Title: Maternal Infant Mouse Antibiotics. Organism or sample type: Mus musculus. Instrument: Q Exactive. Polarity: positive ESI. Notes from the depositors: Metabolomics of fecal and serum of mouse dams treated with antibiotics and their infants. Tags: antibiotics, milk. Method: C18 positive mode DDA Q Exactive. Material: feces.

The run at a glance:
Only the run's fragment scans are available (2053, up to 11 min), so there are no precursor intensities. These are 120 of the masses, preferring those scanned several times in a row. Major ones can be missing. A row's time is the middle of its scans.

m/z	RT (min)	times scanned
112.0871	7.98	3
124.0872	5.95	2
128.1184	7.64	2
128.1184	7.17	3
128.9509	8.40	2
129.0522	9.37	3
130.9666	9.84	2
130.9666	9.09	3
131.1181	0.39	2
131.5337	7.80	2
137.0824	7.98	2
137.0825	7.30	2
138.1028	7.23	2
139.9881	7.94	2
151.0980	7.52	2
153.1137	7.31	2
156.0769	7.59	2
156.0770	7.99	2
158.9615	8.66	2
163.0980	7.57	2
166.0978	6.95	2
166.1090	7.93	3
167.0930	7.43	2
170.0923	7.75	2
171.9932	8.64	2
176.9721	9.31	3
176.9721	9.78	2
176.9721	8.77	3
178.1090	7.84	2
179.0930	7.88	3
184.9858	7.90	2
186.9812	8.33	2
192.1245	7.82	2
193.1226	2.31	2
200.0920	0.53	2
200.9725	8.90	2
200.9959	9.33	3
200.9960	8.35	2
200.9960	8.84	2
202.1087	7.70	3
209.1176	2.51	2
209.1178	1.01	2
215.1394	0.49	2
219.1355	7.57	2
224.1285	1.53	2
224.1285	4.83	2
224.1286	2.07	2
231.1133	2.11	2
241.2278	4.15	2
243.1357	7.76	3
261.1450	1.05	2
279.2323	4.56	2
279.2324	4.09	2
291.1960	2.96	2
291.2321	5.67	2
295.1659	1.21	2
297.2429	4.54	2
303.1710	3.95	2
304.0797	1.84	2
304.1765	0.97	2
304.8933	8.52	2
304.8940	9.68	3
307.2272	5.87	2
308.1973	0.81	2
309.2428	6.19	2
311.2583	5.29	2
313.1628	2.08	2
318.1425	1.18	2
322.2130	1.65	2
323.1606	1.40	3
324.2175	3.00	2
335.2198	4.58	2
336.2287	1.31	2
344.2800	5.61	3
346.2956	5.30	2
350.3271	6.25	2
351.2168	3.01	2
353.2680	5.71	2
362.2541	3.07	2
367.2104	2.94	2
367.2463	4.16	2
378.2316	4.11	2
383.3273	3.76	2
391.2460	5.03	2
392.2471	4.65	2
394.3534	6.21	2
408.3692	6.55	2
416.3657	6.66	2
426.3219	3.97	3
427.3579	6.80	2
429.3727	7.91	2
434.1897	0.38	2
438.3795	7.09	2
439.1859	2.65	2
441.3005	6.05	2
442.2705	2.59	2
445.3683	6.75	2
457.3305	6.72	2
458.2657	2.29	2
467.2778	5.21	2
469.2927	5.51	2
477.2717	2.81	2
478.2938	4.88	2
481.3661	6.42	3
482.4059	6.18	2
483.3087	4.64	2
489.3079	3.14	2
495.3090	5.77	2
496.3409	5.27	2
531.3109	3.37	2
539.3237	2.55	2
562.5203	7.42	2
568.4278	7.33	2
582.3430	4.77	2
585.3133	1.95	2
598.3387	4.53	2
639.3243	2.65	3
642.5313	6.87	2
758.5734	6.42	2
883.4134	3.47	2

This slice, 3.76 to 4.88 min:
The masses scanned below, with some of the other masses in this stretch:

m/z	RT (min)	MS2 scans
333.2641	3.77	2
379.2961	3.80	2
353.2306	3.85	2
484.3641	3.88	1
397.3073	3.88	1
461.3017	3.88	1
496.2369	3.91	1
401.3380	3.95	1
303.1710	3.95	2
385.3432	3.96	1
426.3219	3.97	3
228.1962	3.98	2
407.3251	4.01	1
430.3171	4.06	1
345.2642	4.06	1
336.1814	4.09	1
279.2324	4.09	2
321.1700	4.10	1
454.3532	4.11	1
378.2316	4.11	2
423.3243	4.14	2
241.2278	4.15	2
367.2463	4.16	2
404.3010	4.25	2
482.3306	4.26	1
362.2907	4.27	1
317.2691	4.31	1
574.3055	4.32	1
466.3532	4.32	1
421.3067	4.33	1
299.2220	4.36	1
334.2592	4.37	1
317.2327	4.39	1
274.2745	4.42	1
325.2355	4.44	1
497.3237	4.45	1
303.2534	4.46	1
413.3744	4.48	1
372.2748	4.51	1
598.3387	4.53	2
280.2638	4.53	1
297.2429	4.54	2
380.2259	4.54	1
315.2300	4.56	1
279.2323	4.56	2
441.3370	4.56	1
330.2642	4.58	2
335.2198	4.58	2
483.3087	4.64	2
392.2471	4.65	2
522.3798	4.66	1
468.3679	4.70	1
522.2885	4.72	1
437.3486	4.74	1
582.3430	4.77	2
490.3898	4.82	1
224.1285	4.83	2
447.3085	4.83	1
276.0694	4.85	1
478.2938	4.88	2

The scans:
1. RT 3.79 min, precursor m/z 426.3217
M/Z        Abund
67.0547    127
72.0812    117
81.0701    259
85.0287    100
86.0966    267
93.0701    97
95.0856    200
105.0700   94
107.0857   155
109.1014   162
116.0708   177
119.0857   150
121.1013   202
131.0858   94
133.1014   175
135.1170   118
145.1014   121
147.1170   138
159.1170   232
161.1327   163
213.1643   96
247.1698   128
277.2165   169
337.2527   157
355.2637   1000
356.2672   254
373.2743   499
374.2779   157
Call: The ion is C24H44NO5+. Class: Steroids and steroid derivatives.
Peaks:
  373.2743: C24H37O3+ (2 H2O + NH3 lost)
  355.2637: C24H35O2+
  337.2527: C24H33O+
  277.2165: C18H29O2+
  213.1643: C16H21+
  161.1327: C12H17+
  159.1170: C12H15+
  147.1170: C11H15+
  145.1014: C11H13+
  135.1170: C10H15+
  133.1014: C10H13+
  131.0858: C10H11+
  121.1013: C9H13+
  119.0857: C9H11+
  109.1014: C8H13+
  107.0857: C8H11+
  105.0700: C8H9+
  95.0856: C7H11+
  93.0701: C7H9+
  85.0287: C4H5O2+
  81.0701: C6H9+
  67.0547: C5H7+

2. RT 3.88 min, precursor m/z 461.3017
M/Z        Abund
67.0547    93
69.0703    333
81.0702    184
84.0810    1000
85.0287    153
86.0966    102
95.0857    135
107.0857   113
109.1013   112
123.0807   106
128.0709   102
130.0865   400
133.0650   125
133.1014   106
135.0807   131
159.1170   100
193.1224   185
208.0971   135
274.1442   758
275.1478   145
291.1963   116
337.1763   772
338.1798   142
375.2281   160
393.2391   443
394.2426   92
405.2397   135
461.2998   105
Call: The ion is C26H41N2O5+.
Peaks:
  461.2998: C26H41N2O5+ precursor
  405.2397: C22H33N2O5+ (C4H8 lost)
  393.2391: C21H33N2O5+ (C5H8 lost)
  375.2281: C21H31N2O4+ (C5H10O lost)
  337.1763: C17H25N2O5+
  291.1963: C18H27O3+
  274.1442: C16H20NO3+
  208.0971: C11H14NO3+
  193.1224: C12H17O2+
  159.1170: C12H15+
  135.0807: C9H11O+
  133.1014: C10H13+
  133.0650: C9H9O+
  130.0865: C6H12NO2+
  128.0709: C6H10NO2+
  123.0807: C8H11O+
  109.1013: C8H13+
  107.0857: C8H11+
  95.0857: C7H11+
  86.0966: C5H12N+
  85.0287: C4H5O2+
  84.0810: C5H10N+
  81.0702: C6H9+
  69.0703: C5H9+
  67.0547: C5H7+

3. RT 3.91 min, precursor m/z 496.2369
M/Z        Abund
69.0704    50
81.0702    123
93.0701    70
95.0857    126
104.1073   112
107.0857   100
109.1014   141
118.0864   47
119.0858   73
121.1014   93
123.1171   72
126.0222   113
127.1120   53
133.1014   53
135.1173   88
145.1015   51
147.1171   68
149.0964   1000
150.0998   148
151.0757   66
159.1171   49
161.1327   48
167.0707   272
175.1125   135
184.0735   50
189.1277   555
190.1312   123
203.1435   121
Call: Ion C23H32F2N5O5+; neutral C23H31F2N5O5, RDBE 10; structure open.
Peaks:
  203.1435: C14H19O+
  189.1277: C13H17O+
  167.0707: C9H11O3+
  161.1327: C12H17+
  159.1171: C12H15+
  151.0757: C9H11O2+
  149.0964: C10H13O+
  147.1171: C11H15+
  145.1015: C11H13+
  133.1014: C10H13+
  127.1120: C8H15O+
  123.1171: C9H15+
  121.1014: C9H13+
  119.0858: C9H11+
  118.0864: C5H12NO2+
  109.1014: C8H13+
  107.0857: C8H11+
  104.1073: C5H14NO+
  95.0857: C7H11+
  93.0701: C7H9+
  81.0702: C6H9+
  69.0704: C5H9+

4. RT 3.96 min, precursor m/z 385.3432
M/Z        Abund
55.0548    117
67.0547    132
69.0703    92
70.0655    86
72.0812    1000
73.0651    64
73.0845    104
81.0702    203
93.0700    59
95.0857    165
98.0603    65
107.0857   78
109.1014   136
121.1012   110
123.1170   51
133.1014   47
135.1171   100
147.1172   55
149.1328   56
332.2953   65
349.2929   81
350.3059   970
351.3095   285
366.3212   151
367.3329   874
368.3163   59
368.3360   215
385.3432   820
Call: Ion C22H45N2O3+, likely [M+H]+ of C22H44N2O3; structure open.
Peaks:
  385.3432: C22H45N2O3+ precursor
  368.3163: C22H42NO3+ (NH3 lost)
  367.3329: C22H43N2O2+ (H2O lost)
  350.3059: C22H40NO2+ (H2O + NH3 lost)
  332.2953: C22H38NO+ (2 H2O + NH3 lost)
  149.1328: C11H17+
  147.1172: C11H15+
  135.1171: C10H15+
  133.1014: C10H13+
  123.1170: C9H15+
  121.1012: C9H13+
  109.1014: C8H13+
  107.0857: C8H11+
  98.0603: C5H8NO+
  95.0857: C7H11+
  93.0700: C7H9+
  81.0702: C6H9+
  73.0651: C4H9O+
  72.0812: C4H10N+
  70.0655: C4H8N+
  69.0703: C5H9+
  67.0547: C5H7+
  55.0548: C4H7+

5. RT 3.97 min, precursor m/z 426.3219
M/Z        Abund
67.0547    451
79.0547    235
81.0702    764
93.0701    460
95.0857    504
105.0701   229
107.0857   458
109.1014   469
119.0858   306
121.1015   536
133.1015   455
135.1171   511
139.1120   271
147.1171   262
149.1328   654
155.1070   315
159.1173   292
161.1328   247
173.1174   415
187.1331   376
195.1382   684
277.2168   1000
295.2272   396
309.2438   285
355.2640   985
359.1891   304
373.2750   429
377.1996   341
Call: The ion is C24H44NO5+.
Peaks:
  373.2750: C24H37O3+ (2 H2O + NH3 lost)
  355.2640: C24H35O2+
  309.2438: C19H33O3+
  295.2272: C18H31O3+
  277.2168: C18H29O2+
  195.1382: C12H19O2+
  187.1331: C10H19O3+
  173.1174: C9H17O3+
  161.1328: C12H17+
  159.1173: C12H15+
  155.1070: C9H15O2+
  149.1328: C11H17+
  147.1171: C11H15+
  139.1120: C9H15O+
  135.1171: C10H15+
  133.1015: C10H13+
  121.1015: C9H13+
  119.0858: C9H11+
  109.1014: C8H13+
  107.0857: C8H11+
  105.0701: C8H9+
  95.0857: C7H11+
  93.0701: C7H9+
  81.0702: C6H9+
  79.0547: C6H7+
  67.0547: C5H7+

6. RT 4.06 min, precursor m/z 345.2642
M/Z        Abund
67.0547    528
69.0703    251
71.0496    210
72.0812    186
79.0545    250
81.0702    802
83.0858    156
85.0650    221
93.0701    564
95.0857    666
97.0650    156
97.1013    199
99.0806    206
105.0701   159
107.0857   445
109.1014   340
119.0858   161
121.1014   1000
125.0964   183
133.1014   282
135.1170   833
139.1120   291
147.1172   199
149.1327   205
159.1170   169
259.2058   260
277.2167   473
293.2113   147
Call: Ion C19H37O5+, likely [M+H]+ of C19H36O5; structure open.
Peaks:
  293.2113: C18H29O3+
  277.2167: C18H29O2+
  259.2058: C18H27O+
  159.1170: C12H15+
  149.1327: C11H17+
  147.1172: C11H15+
  139.1120: C9H15O+
  135.1170: C10H15+
  133.1014: C10H13+
  125.0964: C8H13O+
  121.1014: C9H13+
  119.0858: C9H11+
  109.1014: C8H13+
  107.0857: C8H11+
  105.0701: C8H9+
  99.0806: C6H11O+
  97.1013: C7H13+
  97.0650: C6H9O+
  95.0857: C7H11+
  93.0701: C7H9+
  85.0650: C5H9O+
  83.0858: C6H11+
  81.0702: C6H9+
  79.0545: C6H7+
  71.0496: C4H7O+
  69.0703: C5H9+
  67.0547: C5H7+

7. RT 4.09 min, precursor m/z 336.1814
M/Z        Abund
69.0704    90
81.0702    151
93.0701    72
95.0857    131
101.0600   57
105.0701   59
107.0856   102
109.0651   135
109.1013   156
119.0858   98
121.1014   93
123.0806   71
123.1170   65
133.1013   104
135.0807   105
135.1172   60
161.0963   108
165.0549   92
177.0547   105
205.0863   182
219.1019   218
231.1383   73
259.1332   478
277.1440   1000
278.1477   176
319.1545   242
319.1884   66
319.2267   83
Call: Ion C18H26NO5+, likely [M+NH4]+ of C18H22O5; structure open.
Peaks:
  319.1545: C18H23O5+ (NH3 lost)
  277.1440: C16H21O4+ (C2H5NO lost)
  259.1332: C16H19O3+ (C2H7NO2 lost)
  231.1383: C15H19O2+
  219.1019: C13H15O3+
  205.0863: C12H13O3+
  177.0547: C10H9O3+
  165.0549: C9H9O3+
  161.0963: C11H13O+
  135.1172: C10H15+
  135.0807: C9H11O+
  133.1013: C10H13+
  123.1170: C9H15+
  123.0806: C8H11O+
  121.1014: C9H13+
  119.0858: C9H11+
  109.1013: C8H13+
  109.0651: C7H9O+
  107.0856: C8H11+
  105.0701: C8H9+
  101.0600: C5H9O2+
  95.0857: C7H11+
  93.0701: C7H9+
  81.0702: C6H9+
  69.0704: C5H9+

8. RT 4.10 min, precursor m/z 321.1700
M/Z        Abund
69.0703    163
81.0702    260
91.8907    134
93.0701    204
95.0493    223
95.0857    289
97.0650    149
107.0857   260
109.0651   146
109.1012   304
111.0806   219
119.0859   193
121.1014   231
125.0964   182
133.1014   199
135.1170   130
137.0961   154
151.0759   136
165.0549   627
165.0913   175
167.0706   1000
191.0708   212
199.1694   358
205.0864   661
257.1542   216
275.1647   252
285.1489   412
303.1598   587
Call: The ion is C18H25O5+.
Peaks:
  303.1598: C18H23O4+ (H2O lost)
  285.1489: C18H21O3+ (2 H2O lost)
  275.1647: C17H23O3+ (CH2O2 lost)
  257.1542: C17H21O2+ (CH2O2 + H2O lost)
  205.0864: C12H13O3+
  191.0708: C11H11O3+
  167.0706: C9H11O3+
  165.0913: C10H13O2+
  165.0549: C9H9O3+
  151.0759: C9H11O2+
  137.0961: C9H13O+
  135.1170: C10H15+
  133.1014: C10H13+
  125.0964: C8H13O+
  121.1014: C9H13+
  119.0859: C9H11+
  111.0806: C7H11O+
  109.1012: C8H13+
  109.0651: C7H9O+
  107.0857: C8H11+
  97.0650: C6H9O+
  95.0857: C7H11+
  95.0493: C6H7O+
  93.0701: C7H9+
  81.0702: C6H9+
  69.0703: C5H9+

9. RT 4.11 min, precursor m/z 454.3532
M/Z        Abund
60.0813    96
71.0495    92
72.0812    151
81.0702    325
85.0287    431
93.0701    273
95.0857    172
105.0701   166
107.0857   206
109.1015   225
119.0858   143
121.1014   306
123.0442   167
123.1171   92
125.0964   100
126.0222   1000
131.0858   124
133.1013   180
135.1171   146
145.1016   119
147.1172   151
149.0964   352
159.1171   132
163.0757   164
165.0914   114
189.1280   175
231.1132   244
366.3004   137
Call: Lipid: CAR 19:2;O (C26H47NO5, [M+H]+). The places of the oxygens and of any double bond are not determined.
Peaks:
  366.3004: C22H40NO3+ (C4H8O2 lost)
  189.1280: C13H17O+
  165.0914: C10H13O2+
  163.0757: C10H11O2+
  159.1171: C12H15+
  149.0964: C10H13O+
  147.1172: C11H15+
  145.1016: C11H13+
  135.1171: C10H15+
  133.1013: C10H13+
  131.0858: C10H11+
  125.0964: C8H13O+
  123.1171: C9H15+
  123.0442: C7H7O2+
  121.1014: C9H13+
  119.0858: C9H11+
  109.1015: C8H13+
  107.0857: C8H11+
  105.0701: C8H9+
  95.0857: C7H11+
  93.0701: C7H9+
  85.0287: C4H5O2+
  81.0702: C6H9+
  72.0812: C4H10N+
  71.0495: C4H7O+
  60.0813: C3H10N+

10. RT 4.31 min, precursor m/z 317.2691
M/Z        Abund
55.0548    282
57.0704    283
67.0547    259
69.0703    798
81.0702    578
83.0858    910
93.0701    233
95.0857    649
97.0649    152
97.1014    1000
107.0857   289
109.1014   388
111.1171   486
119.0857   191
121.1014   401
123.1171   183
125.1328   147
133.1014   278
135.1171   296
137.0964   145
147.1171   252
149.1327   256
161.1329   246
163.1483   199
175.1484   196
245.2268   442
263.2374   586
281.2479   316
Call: Level 3: related to the [M+H]+ ion of 16-hydroxypalmitic acid, O=C(O)CCCCCCCCCCCCCCCO, with +C2H4O (+44.0262 Da). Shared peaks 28, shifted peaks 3. Ion C18H37O4+, neutral C18H36O4. Treat the relationship as a lead only.
Peaks:
  281.2479: C18H33O2+ (2 H2O lost)
  263.2374: C18H31O+ (3 H2O lost)
  163.1483: C12H19+
  149.1327: C11H17+
  137.0964: C9H13O+
  135.1171: C10H15+
  125.1328: C9H17+
  123.1171: C9H15+
  121.1014: C9H13+
  111.1171: C8H15+
  109.1014: C8H13+
  107.0857: C8H11+
  97.1014: C7H13+
  97.0649: C6H9O+
  95.0857: C7H11+
  93.0701: C7H9+
  83.0858: C6H11+
  81.0702: C6H9+
  69.0703: C5H9+
  67.0547: C5H7+
  57.0704: C4H9+
  55.0548: C4H7+

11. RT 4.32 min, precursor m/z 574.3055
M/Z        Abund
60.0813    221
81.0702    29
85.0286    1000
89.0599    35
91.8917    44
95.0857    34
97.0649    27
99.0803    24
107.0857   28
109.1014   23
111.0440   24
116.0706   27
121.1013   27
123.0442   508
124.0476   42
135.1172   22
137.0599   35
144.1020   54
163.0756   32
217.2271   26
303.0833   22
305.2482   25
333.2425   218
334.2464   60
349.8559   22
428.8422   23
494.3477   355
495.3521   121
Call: Ion C28H48NO9S+, likely [M+H]+ of C28H47NO9S; structure open.
Peaks:
  494.3477: C28H48NO6+ (SO3 lost)
  333.2425: C21H33O3+
  144.1020: C7H14NO2+
  123.0442: C7H7O2+
  85.0286: C4H5O2+
  60.0813: C3H10N+
Possible structures for C28H47NO9S [M+H]+ (probability):
  C[N+](C)(C)CC(CC(=O)[O-])OC(=O)CCCCCCCCCCCCCCc1cc(O)cc(OS(=O)(=O)O)c1 (in silico) 0.22
  something else 0.78

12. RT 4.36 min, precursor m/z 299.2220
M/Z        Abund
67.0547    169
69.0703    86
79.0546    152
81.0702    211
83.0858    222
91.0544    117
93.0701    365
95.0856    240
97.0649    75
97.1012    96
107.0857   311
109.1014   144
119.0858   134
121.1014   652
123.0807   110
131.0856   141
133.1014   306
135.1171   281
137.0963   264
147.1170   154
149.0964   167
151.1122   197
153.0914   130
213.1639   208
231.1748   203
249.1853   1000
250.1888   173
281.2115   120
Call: The ion is C17H31O4+.
Peaks:
  281.2115: C17H29O3+ (H2O lost)
  249.1853: C16H25O2+
  231.1748: C16H23O+
  213.1639: C16H21+
  153.0914: C9H13O2+
  151.1122: C10H15O+
  149.0964: C10H13O+
  147.1170: C11H15+
  137.0963: C9H13O+
  135.1171: C10H15+
  133.1014: C10H13+
  131.0856: C10H11+
  123.0807: C8H11O+
  121.1014: C9H13+
  119.0858: C9H11+
  109.1014: C8H13+
  107.0857: C8H11+
  97.1012: C7H13+
  97.0649: C6H9O+
  95.0856: C7H11+
  93.0701: C7H9+
  91.0544: C7H7+
  83.0858: C6H11+
  81.0702: C6H9+
  79.0546: C6H7+
  69.0703: C5H9+
  67.0547: C5H7+

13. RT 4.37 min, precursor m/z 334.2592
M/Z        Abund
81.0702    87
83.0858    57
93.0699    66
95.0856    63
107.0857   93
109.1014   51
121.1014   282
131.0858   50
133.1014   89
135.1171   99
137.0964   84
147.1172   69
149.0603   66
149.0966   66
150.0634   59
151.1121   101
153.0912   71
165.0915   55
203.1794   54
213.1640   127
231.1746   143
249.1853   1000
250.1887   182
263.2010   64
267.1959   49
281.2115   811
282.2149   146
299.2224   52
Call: Ion C17H36NO5+, likely [M+NH4]+ of C17H32O5; structure open. Class: Fatty Acyls.
Peaks:
  299.2224: C17H31O4+ (H2O + NH3 lost)
  281.2115: C17H29O3+ (2 H2O + NH3 lost)
  267.1959: C16H27O3+
  263.2010: C17H27O2+
  249.1853: C16H25O2+
  231.1746: C16H23O+
  203.1794: C15H23+
  165.0915: C10H13O2+
  153.0912: C9H13O2+
  151.1121: C10H15O+
  149.0966: C10H13O+
  149.0603: C9H9O2+
  147.1172: C11H15+
  137.0964: C9H13O+
  135.1171: C10H15+
  133.1014: C10H13+
  131.0858: C10H11+
  121.1014: C9H13+
  109.1014: C8H13+
  107.0857: C8H11+
  95.0856: C7H11+
  93.0699: C7H9+
  83.0858: C6H11+
  81.0702: C6H9+

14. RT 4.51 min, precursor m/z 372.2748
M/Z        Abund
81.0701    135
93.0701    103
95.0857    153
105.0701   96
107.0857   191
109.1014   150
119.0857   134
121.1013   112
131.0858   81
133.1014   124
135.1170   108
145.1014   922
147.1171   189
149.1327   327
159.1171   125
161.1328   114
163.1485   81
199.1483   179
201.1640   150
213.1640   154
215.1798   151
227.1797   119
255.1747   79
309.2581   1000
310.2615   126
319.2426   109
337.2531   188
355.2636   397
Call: The ion is C20H38NO5+. Another ion of the same compound would help confirm this.
Peaks:
  255.1747: C18H23O+
  227.1797: C17H23+
  201.1640: C15H21+
  199.1483: C15H19+
  163.1485: C12H19+
  161.1328: C12H17+
  159.1171: C12H15+
  149.1327: C11H17+
  147.1171: C11H15+
  145.1014: C11H13+
  135.1170: C10H15+
  133.1014: C10H13+
  131.0858: C10H11+
  121.1013: C9H13+
  119.0857: C9H11+
  109.1014: C8H13+
  107.0857: C8H11+
  105.0701: C8H9+
  95.0857: C7H11+
  93.0701: C7H9+
  81.0701: C6H9+

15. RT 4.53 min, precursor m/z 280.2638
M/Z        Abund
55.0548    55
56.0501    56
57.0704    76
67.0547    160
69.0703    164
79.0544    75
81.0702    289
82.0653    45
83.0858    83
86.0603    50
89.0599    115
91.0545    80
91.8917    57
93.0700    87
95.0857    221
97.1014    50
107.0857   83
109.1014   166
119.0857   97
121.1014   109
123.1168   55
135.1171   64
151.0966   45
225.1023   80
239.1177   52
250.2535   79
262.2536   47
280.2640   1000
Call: The ion is C18H34NO+.
Peaks:
  280.2640: C18H34NO+ precursor
  262.2536: C18H32N+ (H2O lost)
  250.2535: C17H32N+ (CH2O lost)
  135.1171: C10H15+
  123.1168: C9H15+
  121.1014: C9H13+
  119.0857: C9H11+
  109.1014: C8H13+
  107.0857: C8H11+
  97.1014: C7H13+
  95.0857: C7H11+
  93.0700: C7H9+
  91.0545: C7H7+
  86.0603: C4H8NO+
  83.0858: C6H11+
  82.0653: C5H8N+
  81.0702: C6H9+
  79.0544: C6H7+
  69.0703: C5H9+
  67.0547: C5H7+
  57.0704: C4H9+
  56.0501: C3H6N+
  55.0548: C4H7+

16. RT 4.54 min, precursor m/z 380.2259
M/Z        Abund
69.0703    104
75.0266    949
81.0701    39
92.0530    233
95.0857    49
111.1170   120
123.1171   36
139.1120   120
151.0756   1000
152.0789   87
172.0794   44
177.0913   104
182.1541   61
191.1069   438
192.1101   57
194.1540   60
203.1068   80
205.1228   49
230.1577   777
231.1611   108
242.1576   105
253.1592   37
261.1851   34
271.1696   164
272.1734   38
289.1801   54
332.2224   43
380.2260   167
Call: Ion C21H34NO3S+, likely [M+H]+ of C21H33NO3S; structure open. Class: Benzopyrans.
Peaks:
  380.2260: C21H34NO3S+ precursor
  332.2224: C20H30NO3+ (CH4S lost)
  289.1801: C18H25O3+ (C3H9NS lost)
  271.1696: C18H23O2+
  242.1576: C13H24NOS+
  230.1577: C12H24NOS+
  205.1228: C13H17O2+
  203.1068: C13H15O2+
  194.1540: C12H20NO+
  191.1069: C12H15O2+
  182.1541: C11H20NO+
  177.0913: C11H13O2+
  172.0794: C8H14NOS+
  151.0756: C9H11O2+
  139.1120: C9H15O+
  111.1170: C8H15+
  95.0857: C7H11+
  92.0530: C3H10NS+
  75.0266: C3H7S+
  69.0703: C5H9+
Possible structures for C21H33NO3S [M+H]+ (probability):
  CSCCNC(=O)C(C)CCCC1(C)CCc2cc(O)c(C)c(C)c2O1 (in silico) 0.21
  something else 0.79

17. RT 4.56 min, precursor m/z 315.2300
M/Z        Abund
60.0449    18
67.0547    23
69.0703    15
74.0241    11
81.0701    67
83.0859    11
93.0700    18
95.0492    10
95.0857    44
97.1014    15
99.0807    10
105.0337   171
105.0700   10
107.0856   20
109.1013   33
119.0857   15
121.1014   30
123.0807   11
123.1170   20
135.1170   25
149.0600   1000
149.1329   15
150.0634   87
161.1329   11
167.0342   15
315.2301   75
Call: The ion is C19H32NaO2+. Another ion of the same compound would help confirm this.

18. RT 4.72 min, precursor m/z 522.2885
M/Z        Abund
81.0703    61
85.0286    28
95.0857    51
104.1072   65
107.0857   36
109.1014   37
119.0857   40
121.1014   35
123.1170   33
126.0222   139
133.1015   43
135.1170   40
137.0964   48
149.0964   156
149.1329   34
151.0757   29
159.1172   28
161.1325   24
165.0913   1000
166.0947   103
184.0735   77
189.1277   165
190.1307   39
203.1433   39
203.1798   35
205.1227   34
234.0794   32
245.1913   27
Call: The ion is C28H44NO6S+.
Peaks:
  189.1277: C13H17O+
  165.0913: C10H13O2+
  149.0964: C10H13O+
  137.0964: C9H13O+
  135.1170: C10H15+
  133.1015: C10H13+
  126.0222: C2H8NO3S+
  119.0857: C9H11+
  104.1072: C5H14NO+
  95.0857: C7H11+
  81.0703: C6H9+

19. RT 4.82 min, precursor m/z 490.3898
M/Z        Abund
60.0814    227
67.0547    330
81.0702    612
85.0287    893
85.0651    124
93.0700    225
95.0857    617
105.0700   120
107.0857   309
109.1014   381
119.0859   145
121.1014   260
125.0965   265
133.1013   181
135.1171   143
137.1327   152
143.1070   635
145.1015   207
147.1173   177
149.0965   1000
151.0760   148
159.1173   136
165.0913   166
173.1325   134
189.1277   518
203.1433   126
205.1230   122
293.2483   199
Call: The ion is C30H52NO4+.
Peaks:
  293.2483: C19H33O2+
  205.1230: C13H17O2+
  203.1433: C14H19O+
  189.1277: C13H17O+
  173.1325: C13H17+
  165.0913: C10H13O2+
  159.1173: C12H15+
  151.0760: C9H11O2+
  149.0965: C10H13O+
  147.1173: C11H15+
  145.1015: C11H13+
  143.1070: C8H15O2+
  137.1327: C10H17+
  135.1171: C10H15+
  133.1013: C10H13+
  125.0965: C8H13O+
  121.1014: C9H13+
  119.0859: C9H11+
  109.1014: C8H13+
  107.0857: C8H11+
  105.0700: C8H9+
  95.0857: C7H11+
  93.0700: C7H9+
  85.0651: C5H9O+
  85.0287: C4H5O2+
  81.0702: C6H9+
  67.0547: C5H7+

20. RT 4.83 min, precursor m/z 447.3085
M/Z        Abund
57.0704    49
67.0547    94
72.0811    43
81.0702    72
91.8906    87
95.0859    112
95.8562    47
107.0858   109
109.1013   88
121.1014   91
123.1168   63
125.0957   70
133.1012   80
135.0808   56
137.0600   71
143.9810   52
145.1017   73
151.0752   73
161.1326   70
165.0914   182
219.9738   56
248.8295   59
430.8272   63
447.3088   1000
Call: Ion formula probably C25H44NaO5+. Another ion of the same compound would help confirm this.
Peaks:
  447.3088: C25H44NaO5+ precursor
  165.0914: C10H13O2+
  161.1326: C12H17+
  151.0752: C9H11O2+
  145.1017: C11H13+
  137.0600: C8H9O2+
  135.0808: C9H11O+
  133.1012: C10H13+
  125.0957: C8H13O+
  123.1168: C9H15+
  121.1014: C9H13+
  109.1013: C8H13+
  107.0858: C8H11+
  95.0859: C7H11+
  81.0702: C6H9+
  67.0547: C5H7+
  57.0704: C4H9+

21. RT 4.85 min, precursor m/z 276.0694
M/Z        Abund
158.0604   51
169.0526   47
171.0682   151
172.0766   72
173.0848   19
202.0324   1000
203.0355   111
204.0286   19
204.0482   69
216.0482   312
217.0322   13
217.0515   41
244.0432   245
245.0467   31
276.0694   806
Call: The ion is C14H14NO3S+.
Peaks:
  276.0694: C14H14NO3S+ precursor
  244.0432: C13H10NO2S+ (CH4O lost)
  216.0482: C12H10NOS+ (C2H4O2 lost)
  204.0482: C11H10NOS+ (C3H4O2 lost)
  202.0324: C11H8NOS+ (C3H6O2 lost)
  172.0766: C11H10NO+
  171.0682: C11H9NO+•
  158.0604: C10H8NO+

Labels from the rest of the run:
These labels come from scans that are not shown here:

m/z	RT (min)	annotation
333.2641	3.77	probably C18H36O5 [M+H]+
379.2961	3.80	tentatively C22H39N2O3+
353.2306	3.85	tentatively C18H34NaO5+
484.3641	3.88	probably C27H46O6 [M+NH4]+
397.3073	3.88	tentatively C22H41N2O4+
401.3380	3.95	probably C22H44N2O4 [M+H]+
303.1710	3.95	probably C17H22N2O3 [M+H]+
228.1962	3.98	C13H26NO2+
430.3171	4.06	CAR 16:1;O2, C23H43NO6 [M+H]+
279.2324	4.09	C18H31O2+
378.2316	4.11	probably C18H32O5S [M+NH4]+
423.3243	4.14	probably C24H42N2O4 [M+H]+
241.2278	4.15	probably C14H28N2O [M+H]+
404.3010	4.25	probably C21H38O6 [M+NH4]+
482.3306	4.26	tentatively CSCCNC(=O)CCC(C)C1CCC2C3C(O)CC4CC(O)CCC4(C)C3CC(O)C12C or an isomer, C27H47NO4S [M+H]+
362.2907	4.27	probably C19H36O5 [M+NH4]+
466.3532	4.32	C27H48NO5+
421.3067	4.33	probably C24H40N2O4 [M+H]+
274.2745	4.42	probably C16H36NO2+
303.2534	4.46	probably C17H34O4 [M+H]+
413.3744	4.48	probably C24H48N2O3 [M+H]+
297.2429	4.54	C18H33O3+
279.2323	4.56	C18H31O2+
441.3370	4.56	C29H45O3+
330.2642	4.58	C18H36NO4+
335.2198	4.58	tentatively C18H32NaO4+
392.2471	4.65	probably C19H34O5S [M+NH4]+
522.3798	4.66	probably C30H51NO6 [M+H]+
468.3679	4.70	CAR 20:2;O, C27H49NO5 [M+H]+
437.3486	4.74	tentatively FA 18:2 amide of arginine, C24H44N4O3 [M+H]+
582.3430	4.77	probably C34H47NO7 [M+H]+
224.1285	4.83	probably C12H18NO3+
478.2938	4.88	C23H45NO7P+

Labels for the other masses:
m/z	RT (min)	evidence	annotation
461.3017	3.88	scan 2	C26H41N2O5+
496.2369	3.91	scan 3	C23H32F2N5O5+
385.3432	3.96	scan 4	probably C22H44N2O3 [M+H]+
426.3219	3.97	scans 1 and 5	C24H44NO5+
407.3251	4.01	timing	probably [M+Na]+ of the molecule that gives 385.3432 (C22H44N2O3)
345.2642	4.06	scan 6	probably C19H36O5 [M+H]+
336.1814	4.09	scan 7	probably C18H22O5 [M+NH4]+
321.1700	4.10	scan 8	C18H25O5+
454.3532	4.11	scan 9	CAR 19:2;O, C26H47NO5 [M+H]+
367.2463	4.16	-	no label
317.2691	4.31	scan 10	probably C18H36O4 [M+H]+
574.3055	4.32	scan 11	probably C28H47NO9S [M+H]+
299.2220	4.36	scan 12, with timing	probably [M+H-H2O]+ of the molecule that gives 334.2592 (C17H32O5)
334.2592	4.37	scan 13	probably C17H32O5 [M+NH4]+
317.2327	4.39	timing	probably [M+H]+ of the molecule that gives 334.2592 (C17H32O5)
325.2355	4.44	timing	probably [M+Na]+ of the molecule that gives 303.2534 (C17H34O4)
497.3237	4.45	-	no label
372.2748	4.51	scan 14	probably C20H38NO5+
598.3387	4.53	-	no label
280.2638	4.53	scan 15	C18H34NO+
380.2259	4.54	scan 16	probably C21H33NO3S [M+H]+
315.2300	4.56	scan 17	probably C19H32NaO2+
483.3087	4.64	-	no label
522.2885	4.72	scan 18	C28H44NO6S+
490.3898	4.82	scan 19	C30H52NO4+
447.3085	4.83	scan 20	tentatively C25H44NaO5+
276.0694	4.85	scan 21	C14H14NO3S+

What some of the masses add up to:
- At 3.96 min, 2 masses probably come from one molecule, C22H44N2O3: 385.3432 [M+H]+ and 407.3251 [M+Na]+.
- At 4.37 min, 3 masses probably come from one molecule, C17H32O5: 334.2592 [M+NH4]+, 317.2327 [M+H]+ and 299.2220 [M+H-H2O]+.
- At 4.46 min, 2 masses probably come from one molecule, C17H34O4: 303.2534 [M+H]+ and 325.2355 [M+Na]+.